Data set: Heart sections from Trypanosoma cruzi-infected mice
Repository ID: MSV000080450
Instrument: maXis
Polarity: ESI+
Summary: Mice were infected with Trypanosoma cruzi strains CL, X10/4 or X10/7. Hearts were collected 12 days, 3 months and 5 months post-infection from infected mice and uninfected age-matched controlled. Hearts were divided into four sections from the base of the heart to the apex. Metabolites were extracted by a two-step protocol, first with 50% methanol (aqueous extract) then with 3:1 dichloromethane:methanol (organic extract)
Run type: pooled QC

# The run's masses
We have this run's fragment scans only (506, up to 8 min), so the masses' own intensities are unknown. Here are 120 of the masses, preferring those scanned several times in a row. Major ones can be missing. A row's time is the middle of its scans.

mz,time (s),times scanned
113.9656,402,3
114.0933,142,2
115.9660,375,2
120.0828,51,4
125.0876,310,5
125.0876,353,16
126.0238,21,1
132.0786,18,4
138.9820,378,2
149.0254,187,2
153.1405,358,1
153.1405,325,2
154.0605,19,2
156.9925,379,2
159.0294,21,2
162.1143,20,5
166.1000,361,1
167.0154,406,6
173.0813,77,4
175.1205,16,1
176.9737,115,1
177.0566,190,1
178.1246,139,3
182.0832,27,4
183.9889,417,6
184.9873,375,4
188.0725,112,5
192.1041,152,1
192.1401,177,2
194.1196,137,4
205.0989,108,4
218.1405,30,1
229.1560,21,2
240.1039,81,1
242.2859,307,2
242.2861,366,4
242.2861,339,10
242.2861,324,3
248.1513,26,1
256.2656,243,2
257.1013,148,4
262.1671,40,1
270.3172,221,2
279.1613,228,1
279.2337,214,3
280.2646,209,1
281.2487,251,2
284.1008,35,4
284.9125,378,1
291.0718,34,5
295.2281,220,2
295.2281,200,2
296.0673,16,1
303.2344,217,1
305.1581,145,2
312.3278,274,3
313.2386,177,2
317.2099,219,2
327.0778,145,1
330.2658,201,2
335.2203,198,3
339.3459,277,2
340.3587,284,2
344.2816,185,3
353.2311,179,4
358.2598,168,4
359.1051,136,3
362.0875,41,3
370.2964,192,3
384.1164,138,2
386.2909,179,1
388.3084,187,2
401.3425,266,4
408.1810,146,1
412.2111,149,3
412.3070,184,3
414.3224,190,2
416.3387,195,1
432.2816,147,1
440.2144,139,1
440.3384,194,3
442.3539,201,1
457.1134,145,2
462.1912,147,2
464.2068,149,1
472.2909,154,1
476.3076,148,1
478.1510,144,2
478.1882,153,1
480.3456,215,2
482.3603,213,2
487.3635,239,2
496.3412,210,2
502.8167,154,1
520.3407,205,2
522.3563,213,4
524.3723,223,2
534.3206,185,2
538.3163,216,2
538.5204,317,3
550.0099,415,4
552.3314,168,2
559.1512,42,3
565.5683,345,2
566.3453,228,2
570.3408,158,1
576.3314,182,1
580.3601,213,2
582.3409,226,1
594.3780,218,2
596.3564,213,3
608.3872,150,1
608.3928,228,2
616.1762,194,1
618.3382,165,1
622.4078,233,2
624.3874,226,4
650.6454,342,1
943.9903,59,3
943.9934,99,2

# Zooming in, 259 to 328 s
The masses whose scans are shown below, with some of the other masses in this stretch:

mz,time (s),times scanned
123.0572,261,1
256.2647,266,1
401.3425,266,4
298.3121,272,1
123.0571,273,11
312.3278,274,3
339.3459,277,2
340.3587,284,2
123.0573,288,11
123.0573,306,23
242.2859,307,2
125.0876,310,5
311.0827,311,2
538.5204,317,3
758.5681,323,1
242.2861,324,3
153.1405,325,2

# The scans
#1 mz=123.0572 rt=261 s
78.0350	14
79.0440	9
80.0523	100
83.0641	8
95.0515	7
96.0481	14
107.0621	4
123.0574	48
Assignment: Tentative composition C6H7N2O+. This scan alone may not settle the call. Much of the strong signal is not assigned to this ion.

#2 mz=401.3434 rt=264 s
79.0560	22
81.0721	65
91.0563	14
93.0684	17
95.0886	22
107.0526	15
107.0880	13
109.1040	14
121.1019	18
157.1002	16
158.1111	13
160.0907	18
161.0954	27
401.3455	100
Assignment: Tentative composition C27H45O2+. Much of the strong signal is not assigned to this ion.

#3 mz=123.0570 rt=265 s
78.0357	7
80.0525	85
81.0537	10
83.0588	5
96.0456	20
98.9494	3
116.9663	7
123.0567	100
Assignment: Tentative composition C6H7N2O+. This scan alone may not settle the call.

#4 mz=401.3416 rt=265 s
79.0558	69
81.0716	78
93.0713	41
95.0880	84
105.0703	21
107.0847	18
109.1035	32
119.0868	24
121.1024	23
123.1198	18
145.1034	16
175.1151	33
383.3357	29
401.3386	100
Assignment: Likely formula C27H44O2 ([M+H]+, ion C27H45O2+). Confidence 0.90. Class: Steroids and steroid derivatives.
Candidates for C27H44O2 [M+H]+, with the chance of each: 7-Oxocholesterol, CC(C)CCCC(C)C1CCC2C3C(=O)C=C4CC(O)CCC4(C)C3CCC12C: 0.32; alfacalcidol, C=C1C(=CC=C2CCCC3(C)C2CCC3C(C)CCCC(C)C)CC(O)CC1O: 0.12; 5.alpha.Cholest-7-ene-3.beta.ol-6-one, CC(C)CCCC(C)C1CCC2C3=CC(=O)C4CC(O)CCC4(C)C3CCC21C: 0.10; CC(C)CCCC(C)C1CCC2C3CCC4C(O)C(=O)C=CC4(C)C3CCC12C: 0.09; CC(C)CCCC(C)C1CCC2C3CCC4CC(=O)C(=O)CC4(C)C3CCC12C: 0.04; none of these: 0.33
Fragment ions: 79.0558: C6H7+; 81.0716: C6H9+; 93.0713: C7H9+; 105.0703: C8H9+; 107.0847: C8H11+; 119.0868: C9H11+; 121.1024: C9H13+; 383.3357: C27H43O+ (loss of H2O); 401.3386: C27H45O2+ precursor

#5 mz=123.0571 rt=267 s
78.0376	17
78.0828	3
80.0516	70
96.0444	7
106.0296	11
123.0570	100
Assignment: Neutral losses: NH3 to 106.0296, HNCO to 80.0516. Formula: undetermined. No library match.

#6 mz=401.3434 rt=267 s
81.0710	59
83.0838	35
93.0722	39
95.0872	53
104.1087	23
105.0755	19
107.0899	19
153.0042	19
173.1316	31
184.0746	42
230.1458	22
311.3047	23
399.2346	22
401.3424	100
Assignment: Small ions: 104.1087 C5H14NO+, 95.0872 C7H11+, 83.0838 C6H11+, 81.0710 C6H9+. Formula: undetermined. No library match.

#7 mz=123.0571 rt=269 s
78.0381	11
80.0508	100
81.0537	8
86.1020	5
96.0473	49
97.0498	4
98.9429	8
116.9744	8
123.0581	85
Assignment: Neutral losses: HNCO to 80.0508. Small ions: 80.0508 C5H6N+. Formula: undetermined. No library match.

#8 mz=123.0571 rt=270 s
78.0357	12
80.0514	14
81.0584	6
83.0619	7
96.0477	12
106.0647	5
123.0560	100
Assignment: [M+H]+ of C6H6N2O; best candidate, uncertain: Nicotinamide, NC(=O)c1cccnc1. This scan alone may not settle the call. Confidence 0.65.
Candidates for C6H6N2O [M+H]+, with the chance of each: Nicotinamide, NC(=O)c1cccnc1: 0.65; none of these: 0.35
Fragment ions: 78.0357: C5H4N+ (loss of CH3NO); 80.0514: C5H6N+ (loss of HNCO); 123.0560: C6H7N2O+ precursor

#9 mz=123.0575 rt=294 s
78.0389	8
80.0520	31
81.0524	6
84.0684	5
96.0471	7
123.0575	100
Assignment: Neutral losses: HCN to 96.0471, HNCO to 80.0520. Formula: undetermined. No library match.

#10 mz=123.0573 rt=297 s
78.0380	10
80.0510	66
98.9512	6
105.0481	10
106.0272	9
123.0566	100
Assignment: Likely Nicotinamide, NC(=O)c1cccnc1 (C6H6N2O, [M+H]+). This scan alone may not settle the call. Confidence 0.71.
Candidates for C6H6N2O [M+H]+, with the chance of each: Nicotinamide, NC(=O)c1cccnc1: 0.71; none of these: 0.29
Fragment ions: 80.0510: C5H6N+ (loss of HNCO); 106.0272: C6H4NO+ (loss of NH3); 123.0566: C6H7N2O+ precursor

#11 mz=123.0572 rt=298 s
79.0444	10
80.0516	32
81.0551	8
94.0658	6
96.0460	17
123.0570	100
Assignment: Neutral losses: HCN to 96.0460, HNCO to 80.0516. Formula: undetermined. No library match.

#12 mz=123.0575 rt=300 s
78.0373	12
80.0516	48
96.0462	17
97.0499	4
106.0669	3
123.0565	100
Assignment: Neutral losses: HCN to 96.0462, HNCO to 80.0516. Small ions: 96.0462 C5H6NO+. Formula: undetermined. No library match.

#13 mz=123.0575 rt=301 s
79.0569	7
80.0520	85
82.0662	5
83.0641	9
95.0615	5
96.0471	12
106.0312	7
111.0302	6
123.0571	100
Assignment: Neutral losses: HCN to 96.0471, HNCO to 80.0520. Small ions: 95.0615 C5H7N2+. Formula: undetermined. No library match.

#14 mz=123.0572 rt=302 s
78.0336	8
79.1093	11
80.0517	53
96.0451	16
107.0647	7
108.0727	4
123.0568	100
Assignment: Ion formula C6H7N2O+; adduct and structure open. This scan alone may not settle the call.

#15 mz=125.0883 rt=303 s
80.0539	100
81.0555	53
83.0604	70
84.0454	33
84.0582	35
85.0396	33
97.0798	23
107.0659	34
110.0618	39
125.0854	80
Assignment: Formula: undetermined. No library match.

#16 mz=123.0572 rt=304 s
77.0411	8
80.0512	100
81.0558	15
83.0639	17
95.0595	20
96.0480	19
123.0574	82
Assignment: Neutral losses: HNCO to 80.0512. Small ions: 80.0512 C5H6N+. Formula: undetermined. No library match.

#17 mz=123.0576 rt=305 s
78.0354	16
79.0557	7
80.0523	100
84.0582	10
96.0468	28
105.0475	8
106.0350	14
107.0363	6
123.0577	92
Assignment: Neutral losses: HCN to 96.0468, HNCO to 80.0523, CH3NO to 78.0354. Small ions: 79.0557 C6H7+. Formula: undetermined. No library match.

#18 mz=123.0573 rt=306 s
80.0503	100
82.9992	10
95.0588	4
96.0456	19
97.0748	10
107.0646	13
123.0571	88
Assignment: Neutral losses: HCN to 96.0456, HNCO to 80.0503. Small ions: 80.0503 C5H6N+. Formula: undetermined. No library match.

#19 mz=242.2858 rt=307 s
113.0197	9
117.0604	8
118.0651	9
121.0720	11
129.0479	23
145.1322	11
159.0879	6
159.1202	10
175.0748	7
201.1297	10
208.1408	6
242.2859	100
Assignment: Tentative composition C16H36N+. This scan alone may not settle the call.

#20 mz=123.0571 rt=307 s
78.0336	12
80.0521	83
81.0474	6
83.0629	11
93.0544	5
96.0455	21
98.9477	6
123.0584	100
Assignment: Neutral losses: HCN to 96.0455, HNCO to 80.0521. Formula: undetermined. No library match.

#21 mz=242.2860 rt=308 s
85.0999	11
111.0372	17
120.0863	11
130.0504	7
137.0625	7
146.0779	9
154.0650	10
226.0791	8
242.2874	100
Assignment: Tentative composition C16H36N+.

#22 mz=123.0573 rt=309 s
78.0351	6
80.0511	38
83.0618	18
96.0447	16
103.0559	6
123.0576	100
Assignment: Neutral losses: HNCO to 80.0511, CH3NO to 78.0351. Small ions: 83.0618 C4H7N2+, 80.0511 C5H6N+. Formula: undetermined. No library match.

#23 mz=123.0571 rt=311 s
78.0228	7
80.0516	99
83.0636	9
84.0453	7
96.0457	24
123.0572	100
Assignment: Neutral losses: HCN to 96.0457, HNCO to 80.0516. Formula: undetermined. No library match.

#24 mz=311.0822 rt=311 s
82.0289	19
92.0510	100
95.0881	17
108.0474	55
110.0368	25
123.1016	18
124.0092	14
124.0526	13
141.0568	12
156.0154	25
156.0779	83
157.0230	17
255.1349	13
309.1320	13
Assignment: Likely Sulfadimethoxine, COc1cc(NS(=O)(=O)c2ccc(N)cc2)nc(OC)n1 (C12H14N4O4S, [M+H]+). Confidence 0.77. Class: Benzene and substituted derivatives.
Candidates for C12H14N4O4S [M+H]+, with the chance of each: Sulfadimethoxine, COc1cc(NS(=O)(=O)c2ccc(N)cc2)nc(OC)n1: 0.77; sulphamoprine, COc1cc(OC)nc(NS(=O)(=O)c2ccc(N)cc2)n1: 0.12; Sulfadoxine, COc1ncnc(NS(=O)(=O)c2ccc(N)cc2)c1OC: 0.06; none of these: 0.05
Fragment ions: 82.0289: C4H4NO+; 92.0510: C6H6N+ (piece *c1ccc(N)cc1); 108.0474: C3H10NOS+; 156.0779: C6H10N3O2+ (piece *Nc1cc(OC)nc(OC)n1); 157.0230: C5H5N2O4+

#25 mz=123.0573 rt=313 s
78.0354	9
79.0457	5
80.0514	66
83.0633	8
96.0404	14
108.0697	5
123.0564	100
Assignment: Neutral losses: HNCO to 80.0514, CH3NO to 78.0354. Small ions: 80.0514 C5H6N+. Formula: undetermined. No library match.

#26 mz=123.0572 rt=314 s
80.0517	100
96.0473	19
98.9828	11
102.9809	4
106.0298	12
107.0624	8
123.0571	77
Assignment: Neutral losses: NH3 to 106.0298, HNCO to 80.0517. Formula: undetermined. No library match.

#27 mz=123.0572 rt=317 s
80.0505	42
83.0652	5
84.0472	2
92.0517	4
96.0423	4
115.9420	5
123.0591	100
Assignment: Neutral losses: HNCO to 80.0505. Small ions: 80.0505 C5H6N+. Formula: undetermined. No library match.

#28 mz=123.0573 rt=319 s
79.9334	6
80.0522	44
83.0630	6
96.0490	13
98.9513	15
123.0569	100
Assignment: Tentative composition C6H7N2O+. This scan alone may not settle the call.

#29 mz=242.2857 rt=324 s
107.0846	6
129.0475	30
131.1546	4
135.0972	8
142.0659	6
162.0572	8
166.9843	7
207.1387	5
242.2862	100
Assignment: Tentative composition C16H36N+. This scan alone may not settle the call.

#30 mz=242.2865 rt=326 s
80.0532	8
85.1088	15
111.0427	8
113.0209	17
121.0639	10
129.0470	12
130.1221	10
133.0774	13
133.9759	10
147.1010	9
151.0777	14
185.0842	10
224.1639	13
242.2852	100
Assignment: Tentative composition C16H36N+. This scan alone may not settle the call.

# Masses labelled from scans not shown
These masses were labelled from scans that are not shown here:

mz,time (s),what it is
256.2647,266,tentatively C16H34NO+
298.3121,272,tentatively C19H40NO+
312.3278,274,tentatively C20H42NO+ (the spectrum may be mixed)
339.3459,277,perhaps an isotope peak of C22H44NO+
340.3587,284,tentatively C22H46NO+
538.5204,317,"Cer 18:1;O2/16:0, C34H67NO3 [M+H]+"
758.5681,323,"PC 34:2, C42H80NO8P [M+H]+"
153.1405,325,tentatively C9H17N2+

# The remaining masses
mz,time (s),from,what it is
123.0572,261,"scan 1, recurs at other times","tentatively C6H7N2O+ (the spectrum may be mixed) (perhaps background, or a peak's tail)"
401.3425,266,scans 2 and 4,probably C27H44O2 [M+H]+
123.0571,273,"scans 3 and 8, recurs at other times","tentatively Nicotinamide, C6H6N2O [M+H]+ (perhaps background, or a peak's tail)"
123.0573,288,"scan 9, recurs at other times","unknown (perhaps background, or a peak's tail)"
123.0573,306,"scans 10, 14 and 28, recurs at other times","likely Nicotinamide, C6H6N2O [M+H]+ (perhaps background, or a peak's tail)"
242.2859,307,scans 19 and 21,tentatively C16H36N+
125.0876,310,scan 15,unknown
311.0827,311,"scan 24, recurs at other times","likely Sulfadimethoxine, C12H14N4O4S [M+H]+, often an added standard (perhaps background, or a peak's tail)"
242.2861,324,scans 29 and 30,tentatively C16H36N+